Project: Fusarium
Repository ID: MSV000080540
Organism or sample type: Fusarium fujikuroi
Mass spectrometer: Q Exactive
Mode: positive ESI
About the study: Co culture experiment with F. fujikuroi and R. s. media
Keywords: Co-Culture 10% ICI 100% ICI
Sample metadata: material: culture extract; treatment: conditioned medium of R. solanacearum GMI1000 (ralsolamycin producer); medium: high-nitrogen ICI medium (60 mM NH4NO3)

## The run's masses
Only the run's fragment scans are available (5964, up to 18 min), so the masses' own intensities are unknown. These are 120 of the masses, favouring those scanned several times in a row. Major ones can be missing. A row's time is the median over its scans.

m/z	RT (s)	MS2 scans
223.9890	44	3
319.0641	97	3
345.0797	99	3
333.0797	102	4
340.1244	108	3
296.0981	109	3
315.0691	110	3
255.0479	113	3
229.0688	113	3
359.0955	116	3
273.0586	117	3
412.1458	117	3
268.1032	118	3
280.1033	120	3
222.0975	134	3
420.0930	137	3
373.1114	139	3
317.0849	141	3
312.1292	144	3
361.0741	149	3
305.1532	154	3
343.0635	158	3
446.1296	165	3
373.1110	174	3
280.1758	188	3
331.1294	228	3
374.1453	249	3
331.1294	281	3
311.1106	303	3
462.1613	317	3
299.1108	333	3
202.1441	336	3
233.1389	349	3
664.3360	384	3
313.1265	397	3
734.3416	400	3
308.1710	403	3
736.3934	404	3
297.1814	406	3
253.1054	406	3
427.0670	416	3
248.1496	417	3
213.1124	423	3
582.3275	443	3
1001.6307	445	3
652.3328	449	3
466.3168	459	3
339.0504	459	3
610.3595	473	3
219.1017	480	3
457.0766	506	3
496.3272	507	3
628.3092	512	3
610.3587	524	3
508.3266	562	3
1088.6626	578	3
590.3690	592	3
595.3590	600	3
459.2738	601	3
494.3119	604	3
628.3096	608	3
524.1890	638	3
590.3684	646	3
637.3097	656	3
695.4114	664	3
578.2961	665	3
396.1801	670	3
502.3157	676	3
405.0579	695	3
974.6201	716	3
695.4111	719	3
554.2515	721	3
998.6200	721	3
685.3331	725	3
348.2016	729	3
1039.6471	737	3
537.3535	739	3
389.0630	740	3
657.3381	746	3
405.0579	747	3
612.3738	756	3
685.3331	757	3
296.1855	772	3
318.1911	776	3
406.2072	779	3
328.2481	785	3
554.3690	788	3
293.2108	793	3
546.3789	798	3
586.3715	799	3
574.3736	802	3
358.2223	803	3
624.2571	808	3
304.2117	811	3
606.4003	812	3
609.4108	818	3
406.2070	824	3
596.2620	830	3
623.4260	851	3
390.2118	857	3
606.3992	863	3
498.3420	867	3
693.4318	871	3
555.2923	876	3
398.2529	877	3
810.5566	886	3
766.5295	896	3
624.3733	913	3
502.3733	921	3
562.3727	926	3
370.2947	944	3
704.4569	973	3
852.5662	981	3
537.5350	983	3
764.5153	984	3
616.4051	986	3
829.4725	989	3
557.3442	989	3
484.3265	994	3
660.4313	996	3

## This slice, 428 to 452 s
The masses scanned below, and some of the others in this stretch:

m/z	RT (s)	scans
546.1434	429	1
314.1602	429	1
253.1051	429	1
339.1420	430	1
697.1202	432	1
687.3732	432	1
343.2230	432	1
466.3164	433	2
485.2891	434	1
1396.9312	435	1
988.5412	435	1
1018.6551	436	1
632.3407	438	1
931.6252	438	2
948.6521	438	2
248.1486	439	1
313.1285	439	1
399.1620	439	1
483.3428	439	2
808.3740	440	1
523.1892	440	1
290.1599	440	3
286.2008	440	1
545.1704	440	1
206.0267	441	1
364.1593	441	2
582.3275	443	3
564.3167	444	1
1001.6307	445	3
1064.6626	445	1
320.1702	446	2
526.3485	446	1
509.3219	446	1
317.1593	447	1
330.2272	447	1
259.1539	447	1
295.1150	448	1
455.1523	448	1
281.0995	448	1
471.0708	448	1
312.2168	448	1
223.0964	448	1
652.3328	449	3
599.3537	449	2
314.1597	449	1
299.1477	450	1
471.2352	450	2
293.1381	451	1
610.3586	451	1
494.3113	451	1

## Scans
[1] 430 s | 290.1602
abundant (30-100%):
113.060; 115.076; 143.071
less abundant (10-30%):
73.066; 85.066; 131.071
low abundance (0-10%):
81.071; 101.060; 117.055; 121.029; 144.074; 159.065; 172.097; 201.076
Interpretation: Ion C13H24NO6+, likely [M+NH4]+ of C13H20O6; structure open. (p = 0.78).
Annotated peaks: 73.066 = C4H9O+; 81.071 = C6H9+; 85.066 = C5H9O+; 101.060 = C5H9O2+; 113.060 = C6H9O2+; 115.076 = C6H11O2+; 117.055 = C5H9O3+; 121.029 = C7H5O2+; 131.071 = C6H11O3+; 159.065 = C7H11O4+; 172.097 = C8H14NO3+; 201.076 = C9H13O5+

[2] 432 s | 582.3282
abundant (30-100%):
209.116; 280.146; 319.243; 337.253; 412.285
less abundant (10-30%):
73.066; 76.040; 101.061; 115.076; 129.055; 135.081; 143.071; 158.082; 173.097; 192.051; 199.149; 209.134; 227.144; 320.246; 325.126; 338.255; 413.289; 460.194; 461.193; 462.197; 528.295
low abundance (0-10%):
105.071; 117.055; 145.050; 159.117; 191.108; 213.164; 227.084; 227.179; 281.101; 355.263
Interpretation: Low-mass fragments fit 159.117 C12H15+, 158.082 C7H12NO3+, 135.081 C9H11O+, 129.055 C6H9O3+, 117.055 C5H9O3+, 115.076 C6H11O2+. No formula scored well. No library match.

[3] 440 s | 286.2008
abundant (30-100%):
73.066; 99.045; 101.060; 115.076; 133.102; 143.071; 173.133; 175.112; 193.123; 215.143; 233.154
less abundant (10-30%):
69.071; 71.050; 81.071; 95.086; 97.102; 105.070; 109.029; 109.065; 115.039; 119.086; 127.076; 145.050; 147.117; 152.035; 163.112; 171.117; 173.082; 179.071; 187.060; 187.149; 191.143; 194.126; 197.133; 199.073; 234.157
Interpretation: Ion C15H28NO4+, likely [M+NH4]+ of C15H24O4; structure open. (p = 0.99).
Annotated peaks: 69.071 = C5H9+; 71.050 = C4H7O+; 73.066 = C4H9O+; 81.071 = C6H9+; 95.086 = C7H11+; 97.102 = C7H13+; 99.045 = C5H7O2+; 101.060 = C5H9O2+; 105.070 = C8H9+; 109.029 = C6H5O2+; 109.065 = C7H9O+; 115.039 = C5H7O3+; 115.076 = C6H11O2+; 119.086 = C9H11+; 127.076 = C7H11O2+; 133.102 = C10H13+; 145.050 = C6H9O4+; 147.117 = C11H15+; 171.117 = C13H15+; 173.082 = C8H13O4+; 173.133 = C13H17+; 175.112 = C12H15O+; 187.149 = C14H19+; 191.143 = C13H19O+; 193.123 = C12H17O2+; 197.133 = C15H17+; 215.143 = C15H19O+; 233.154 = C15H21O2+

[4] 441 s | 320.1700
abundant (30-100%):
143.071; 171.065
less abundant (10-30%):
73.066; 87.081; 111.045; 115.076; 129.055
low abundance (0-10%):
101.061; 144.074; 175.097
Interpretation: Ion C14H26NO7+, likely [M+NH4]+ of C14H22O7; structure open. (p = 0.96).
Annotated peaks: 73.066 = C4H9O+; 87.081 = C5H11O+; 101.061 = C5H9O2+; 111.045 = C6H7O2+; 115.076 = C6H11O2+; 129.055 = C6H9O3+; 171.065 = C8H11O4+; 175.097 = C8H15O4+

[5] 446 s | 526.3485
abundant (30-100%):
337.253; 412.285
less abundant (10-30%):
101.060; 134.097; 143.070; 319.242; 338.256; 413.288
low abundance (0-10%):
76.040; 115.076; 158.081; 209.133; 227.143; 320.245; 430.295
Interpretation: Low-mass fragments fit 134.097 C9H12N+, 115.076 C6H11O2+, 101.060 C5H9O2+. Tentative formulas, best first: C27H48N3O7+ 0.25; C25H53NO8P+ 0.17. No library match.

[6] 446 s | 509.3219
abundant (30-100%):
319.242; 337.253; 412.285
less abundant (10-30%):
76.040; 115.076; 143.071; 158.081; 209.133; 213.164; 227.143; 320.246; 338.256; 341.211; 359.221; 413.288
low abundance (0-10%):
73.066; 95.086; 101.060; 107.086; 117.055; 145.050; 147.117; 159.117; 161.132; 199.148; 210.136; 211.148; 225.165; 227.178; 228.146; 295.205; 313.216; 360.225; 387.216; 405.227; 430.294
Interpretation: Ion formula probably C27H45N2O7+. (p = 0.51).
Annotated peaks: 73.066 = C4H9O+; 76.040 = C2H6NO2+; 95.086 = C7H11+; 101.060 = C5H9O2+; 107.086 = C8H11+; 115.076 = C6H11O2+; 117.055 = C5H9O3+; 145.050 = C6H9O4+; 147.117 = C11H15+; 158.081 = C7H12NO3+; 159.117 = C12H15+; 161.132 = C12H17+; 199.148 = C15H19+; 209.133 = C16H17+; 211.148 = C16H19+; 213.164 = C16H21+; 225.165 = C17H21+; 227.143 = C16H19O+; 319.242 = C24H31+; 337.253 = C24H33O+; 405.227 = C23H33O6+; 412.285 = C26H38NO3+

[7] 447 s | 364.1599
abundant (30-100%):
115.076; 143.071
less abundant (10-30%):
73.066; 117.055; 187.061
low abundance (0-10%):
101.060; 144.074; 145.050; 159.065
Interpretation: Tentative formulas, best first: C15H26NO9+ 0.89. If right, neutral C15H22O9, [M+NH4]+. Under C15H26NO9+: fragment formulas: 187.061 C8H11O5+, 159.065 C7H11O4+, 145.050 C6H9O4+, 117.055 C5H9O3+, 115.076 C6H11O2+, 101.060 C5H9O2+, 73.066 C4H9O+. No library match.

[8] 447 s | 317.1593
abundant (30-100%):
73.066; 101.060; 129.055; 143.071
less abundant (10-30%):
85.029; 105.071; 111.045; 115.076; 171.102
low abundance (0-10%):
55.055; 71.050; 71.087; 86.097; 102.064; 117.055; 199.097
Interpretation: Losses from the precursor: C6H10O4 to 171.102. Low-mass fragments fit 129.055 C6H9O3+, 117.055 C5H9O3+, 115.076 C6H11O2+, 111.045 C6H7O2+, 105.071 C8H9+, 101.060 C5H9O2+, 86.097 C5H12N+, 85.029 C4H5O2+. No formula scored well. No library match.

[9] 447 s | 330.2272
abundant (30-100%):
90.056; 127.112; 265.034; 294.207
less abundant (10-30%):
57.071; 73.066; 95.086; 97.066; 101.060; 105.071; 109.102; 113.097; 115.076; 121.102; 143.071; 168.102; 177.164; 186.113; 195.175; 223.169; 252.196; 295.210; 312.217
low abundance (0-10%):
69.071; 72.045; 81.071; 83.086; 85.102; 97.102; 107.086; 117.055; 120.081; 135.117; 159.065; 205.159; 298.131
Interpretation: Ion C17H32NO5+, likely [M+H]+ of C17H31NO5; structure open. (p = 0.98).
Annotated peaks: 57.071 = C4H9+; 69.071 = C5H9+; 72.045 = C3H6NO+; 73.066 = C4H9O+; 81.071 = C6H9+; 83.086 = C6H11+; 85.102 = C6H13+; 90.056 = C3H8NO2+; 95.086 = C7H11+; 97.066 = C6H9O+; 97.102 = C7H13+; 101.060 = C5H9O2+; 105.071 = C8H9+; 107.086 = C8H11+; 109.102 = C8H13+; 113.097 = C7H13O+; 115.076 = C6H11O2+; 117.055 = C5H9O3+; 120.081 = C8H10N+; 121.102 = C9H13+; 127.112 = C8H15O+; 135.117 = C10H15+; 159.065 = C7H11O4+; 168.102 = C9H14NO2+; 177.164 = C13H21+; 186.113 = C9H16NO3+; 195.175 = C13H23O+; 205.159 = C14H21O+; 223.169 = C14H23O2+; 252.196 = C15H26NO2+; 294.207 = C17H28NO3+; 312.217 = C17H30NO4+

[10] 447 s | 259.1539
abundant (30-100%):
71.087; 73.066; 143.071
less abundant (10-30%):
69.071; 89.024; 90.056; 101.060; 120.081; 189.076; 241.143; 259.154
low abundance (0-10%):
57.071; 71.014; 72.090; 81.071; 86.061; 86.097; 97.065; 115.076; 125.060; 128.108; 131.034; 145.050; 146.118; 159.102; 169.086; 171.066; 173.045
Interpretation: Losses from the precursor: H2O to 241.143. Low-mass fragments fit 128.108 C7H14NO+, 125.060 C7H9O2+, 120.081 C8H10N+, 115.076 C6H11O2+, 101.060 C5H9O2+, 97.065 C6H9O+, 89.024 C3H5O3+, 86.097 C5H12N+, 86.061 C4H8NO+. No formula scored well. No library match.

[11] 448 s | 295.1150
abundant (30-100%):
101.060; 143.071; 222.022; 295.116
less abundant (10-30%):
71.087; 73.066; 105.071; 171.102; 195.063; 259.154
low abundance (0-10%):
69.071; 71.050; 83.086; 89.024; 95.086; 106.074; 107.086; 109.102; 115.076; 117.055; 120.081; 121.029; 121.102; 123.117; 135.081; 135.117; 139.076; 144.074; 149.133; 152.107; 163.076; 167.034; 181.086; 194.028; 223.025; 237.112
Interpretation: Ion formula probably C13H20NaO6+. (p = 0.58).
Annotated peaks: 69.071 = C5H9+; 71.050 = C4H7O+; 71.087 = C5H11+; 73.066 = C4H9O+; 83.086 = C6H11+; 89.024 = C3H5O3+; 95.086 = C7H11+; 101.060 = C5H9O2+; 105.071 = C8H9+; 107.086 = C8H11+; 109.102 = C8H13+; 115.076 = C6H11O2+; 117.055 = C5H9O3+; 121.029 = C7H5O2+; 121.102 = C9H13+; 123.117 = C9H15+; 135.081 = C9H11O+; 135.117 = C10H15+; 139.076 = C8H11O2+; 149.133 = C11H17+; 163.076 = C10H11O2+; 167.034 = C8H7O4+; 171.102 = C9H15O3+; 181.086 = C10H13O3+; 195.063 = C8H12NaO4+; 237.112 = C11H18NaO4+; 295.116 = precursor

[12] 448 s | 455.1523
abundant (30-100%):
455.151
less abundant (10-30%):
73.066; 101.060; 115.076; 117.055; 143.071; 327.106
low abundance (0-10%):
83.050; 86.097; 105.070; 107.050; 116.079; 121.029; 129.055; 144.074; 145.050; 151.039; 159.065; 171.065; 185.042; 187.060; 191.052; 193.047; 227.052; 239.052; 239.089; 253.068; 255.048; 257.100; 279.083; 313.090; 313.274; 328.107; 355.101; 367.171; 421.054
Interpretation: Low-mass fragments fit 129.055 C6H9O3+, 117.055 C5H9O3+, 115.076 C6H11O2+, 107.050 C7H7O+, 105.070 C8H9+, 101.060 C5H9O2+, 86.097 C5H12N+, 83.050 C5H7O+. No formula scored well. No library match.

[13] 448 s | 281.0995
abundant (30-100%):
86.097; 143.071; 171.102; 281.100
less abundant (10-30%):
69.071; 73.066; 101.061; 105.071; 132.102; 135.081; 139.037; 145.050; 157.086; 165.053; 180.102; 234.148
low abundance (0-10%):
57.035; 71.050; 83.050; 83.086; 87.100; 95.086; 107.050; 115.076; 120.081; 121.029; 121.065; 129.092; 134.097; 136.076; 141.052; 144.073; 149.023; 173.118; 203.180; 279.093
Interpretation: Low-mass fragments fit 173.118 C9H17O3+, 136.076 C8H10NO+, 135.081 C9H11O+, 134.097 C9H12N+, 132.102 C6H14NO2+, 129.092 C7H13O2+, 121.065 C8H9O+, 115.076 C6H11O2+, 107.050 C7H7O+, 105.071 C8H9+, 101.061 C5H9O2+, 95.086 C7H11+, 83.086 C6H11+, 83.050 C5H7O+. No formula scored well. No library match.

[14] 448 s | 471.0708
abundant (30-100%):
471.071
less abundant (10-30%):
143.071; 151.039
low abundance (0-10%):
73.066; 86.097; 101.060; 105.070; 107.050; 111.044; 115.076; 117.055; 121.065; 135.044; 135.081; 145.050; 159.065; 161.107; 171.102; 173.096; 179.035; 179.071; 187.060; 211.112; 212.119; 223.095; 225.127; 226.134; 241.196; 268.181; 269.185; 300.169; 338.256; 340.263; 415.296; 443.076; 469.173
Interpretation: Low-mass fragments fit 171.102 C9H15O3+, 135.081 C9H11O+, 121.065 C8H9O+, 117.055 C5H9O3+, 115.076 C6H11O2+, 107.050 C7H7O+, 105.070 C8H9+, 101.060 C5H9O2+, 86.097 C5H12N+. No formula scored well. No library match.

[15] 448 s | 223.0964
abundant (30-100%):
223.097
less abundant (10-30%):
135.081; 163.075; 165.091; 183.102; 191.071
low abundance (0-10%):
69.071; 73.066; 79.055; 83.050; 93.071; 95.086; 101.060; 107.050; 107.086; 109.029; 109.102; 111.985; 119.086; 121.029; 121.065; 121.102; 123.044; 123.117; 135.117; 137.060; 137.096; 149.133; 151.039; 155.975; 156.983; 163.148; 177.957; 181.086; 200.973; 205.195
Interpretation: Composition C12H15O4+; not identified further. (p = 1.00).
Annotated peaks: 69.071 = C5H9+; 73.066 = C4H9O+; 79.055 = C6H7+; 83.050 = C5H7O+; 93.071 = C7H9+; 95.086 = C7H11+; 101.060 = C5H9O2+; 107.050 = C7H7O+; 107.086 = C8H11+; 109.029 = C6H5O2+; 109.102 = C8H13+; 119.086 = C9H11+; 121.029 = C7H5O2+; 121.065 = C8H9O+; 121.102 = C9H13+; 123.044 = C7H7O2+; 123.117 = C9H15+; 135.081 = C9H11O+; 135.117 = C10H15+; 137.060 = C8H9O2+; 137.096 = C9H13O+; 151.039 = C8H7O3+; 163.075 = C10H11O2+; 165.091 = C10H13O2+; 181.086 = C10H13O3+; 191.071 = C11H11O3+; 223.097 = precursor

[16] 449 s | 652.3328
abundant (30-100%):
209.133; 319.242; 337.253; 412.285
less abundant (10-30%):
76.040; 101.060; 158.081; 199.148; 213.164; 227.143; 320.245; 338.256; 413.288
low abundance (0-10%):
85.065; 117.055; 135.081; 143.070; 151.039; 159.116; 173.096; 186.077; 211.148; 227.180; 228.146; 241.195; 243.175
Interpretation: Low-mass fragments fit 135.081 C9H11O+, 117.055 C5H9O3+, 101.060 C5H9O2+. Tentative formulas, best first: C33H50NO12+ 0.49. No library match.

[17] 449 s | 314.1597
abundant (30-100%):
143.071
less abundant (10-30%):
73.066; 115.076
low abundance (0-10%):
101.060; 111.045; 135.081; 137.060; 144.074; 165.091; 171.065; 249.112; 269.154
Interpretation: Ion C15H24NO6+, likely [M+NH4]+ of C15H20O6; structure open. (p = 0.77).
Annotated peaks: 73.066 = C4H9O+; 101.060 = C5H9O2+; 111.045 = C6H7O2+; 115.076 = C6H11O2+; 135.081 = C9H11O+; 137.060 = C8H9O2+; 165.091 = C10H13O2+; 171.065 = C8H11O4+; 249.112 = C14H17O4+

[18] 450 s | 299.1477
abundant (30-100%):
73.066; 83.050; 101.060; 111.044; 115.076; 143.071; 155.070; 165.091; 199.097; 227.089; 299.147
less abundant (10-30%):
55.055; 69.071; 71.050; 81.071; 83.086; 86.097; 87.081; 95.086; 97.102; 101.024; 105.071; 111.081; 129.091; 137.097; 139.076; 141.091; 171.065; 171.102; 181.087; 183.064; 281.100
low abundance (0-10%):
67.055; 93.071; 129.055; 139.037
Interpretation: Losses from the precursor: C6H10O5 to 137.097. Low-mass fragments fit 141.091 C8H13O2+, 137.097 C9H13O+, 129.091 C7H13O2+, 129.055 C6H9O3+, 115.076 C6H11O2+, 111.081 C7H11O+, 111.044 C6H7O2+, 105.071 C8H9+, 101.060 C5H9O2+, 101.024 C4H5O3+, 97.102 C7H13+, 95.086 C7H11+, 93.071 C7H9+, 87.081 C5H11O+, 86.097 C5H12N+, 83.086 C6H11+, 83.050 C5H7O+, 81.071 C6H9+. No formula scored well. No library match.

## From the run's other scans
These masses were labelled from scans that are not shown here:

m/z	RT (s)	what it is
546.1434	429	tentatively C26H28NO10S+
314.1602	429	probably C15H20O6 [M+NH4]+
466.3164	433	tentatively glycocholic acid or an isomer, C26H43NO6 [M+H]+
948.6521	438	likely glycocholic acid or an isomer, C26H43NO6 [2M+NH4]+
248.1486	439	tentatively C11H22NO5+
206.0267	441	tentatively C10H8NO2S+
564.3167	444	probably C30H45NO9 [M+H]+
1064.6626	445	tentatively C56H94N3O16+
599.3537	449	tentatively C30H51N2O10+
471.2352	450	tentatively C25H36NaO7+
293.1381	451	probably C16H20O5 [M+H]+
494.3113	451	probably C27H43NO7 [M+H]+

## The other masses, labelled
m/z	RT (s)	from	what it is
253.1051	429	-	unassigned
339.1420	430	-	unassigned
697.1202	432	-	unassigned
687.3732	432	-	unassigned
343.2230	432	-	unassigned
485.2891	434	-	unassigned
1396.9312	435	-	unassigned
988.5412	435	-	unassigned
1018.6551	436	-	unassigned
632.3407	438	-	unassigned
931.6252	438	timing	probably [2M+H]+ of the molecule that gives 948.6521 (likely glycocholic acid or an isomer)
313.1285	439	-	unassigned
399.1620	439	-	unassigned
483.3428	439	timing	probably [M+NH4]+ of the molecule that gives 948.6521 (likely glycocholic acid or an isomer)
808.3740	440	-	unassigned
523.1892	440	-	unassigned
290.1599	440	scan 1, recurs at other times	probably C13H20O6 [M+NH4]+ (perhaps background, or a peak's tail)
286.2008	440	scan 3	probably C15H24O4 [M+NH4]+
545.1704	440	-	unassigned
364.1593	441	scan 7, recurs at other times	unassigned (perhaps background, or a peak's tail)
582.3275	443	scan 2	unassigned
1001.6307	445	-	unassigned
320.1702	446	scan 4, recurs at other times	probably C14H22O7 [M+NH4]+ (perhaps background, or a peak's tail)
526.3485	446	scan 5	unassigned
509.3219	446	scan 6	tentatively C27H45N2O7+
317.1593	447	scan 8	unassigned
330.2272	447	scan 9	probably C17H31NO5 [M+H]+
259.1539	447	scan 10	unassigned
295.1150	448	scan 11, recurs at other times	tentatively C13H20NaO6+ (perhaps background, or a peak's tail)
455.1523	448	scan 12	unassigned
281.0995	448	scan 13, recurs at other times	unassigned (perhaps background, or a peak's tail)
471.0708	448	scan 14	unassigned
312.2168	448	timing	probably [M+H-H2O]+ of the molecule that gives 330.2272 (C17H31NO5)
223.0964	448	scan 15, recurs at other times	C12H15O4+ (perhaps background, or a peak's tail)
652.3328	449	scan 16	unassigned
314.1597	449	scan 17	probably C15H20O6 [M+NH4]+
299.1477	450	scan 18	unassigned
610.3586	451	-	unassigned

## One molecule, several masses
- At 438 s, 3 masses probably come from one molecule, likely glycocholic acid or an isomer (C26H43NO6): 948.6521 [2M+NH4]+, 483.3428 [M+NH4]+ and 931.6252 [2M+H]+.
- At 447 s, 2 masses probably come from one molecule, C17H31NO5: 330.2272 [M+H]+ and 312.2168 [M+H-H2O]+.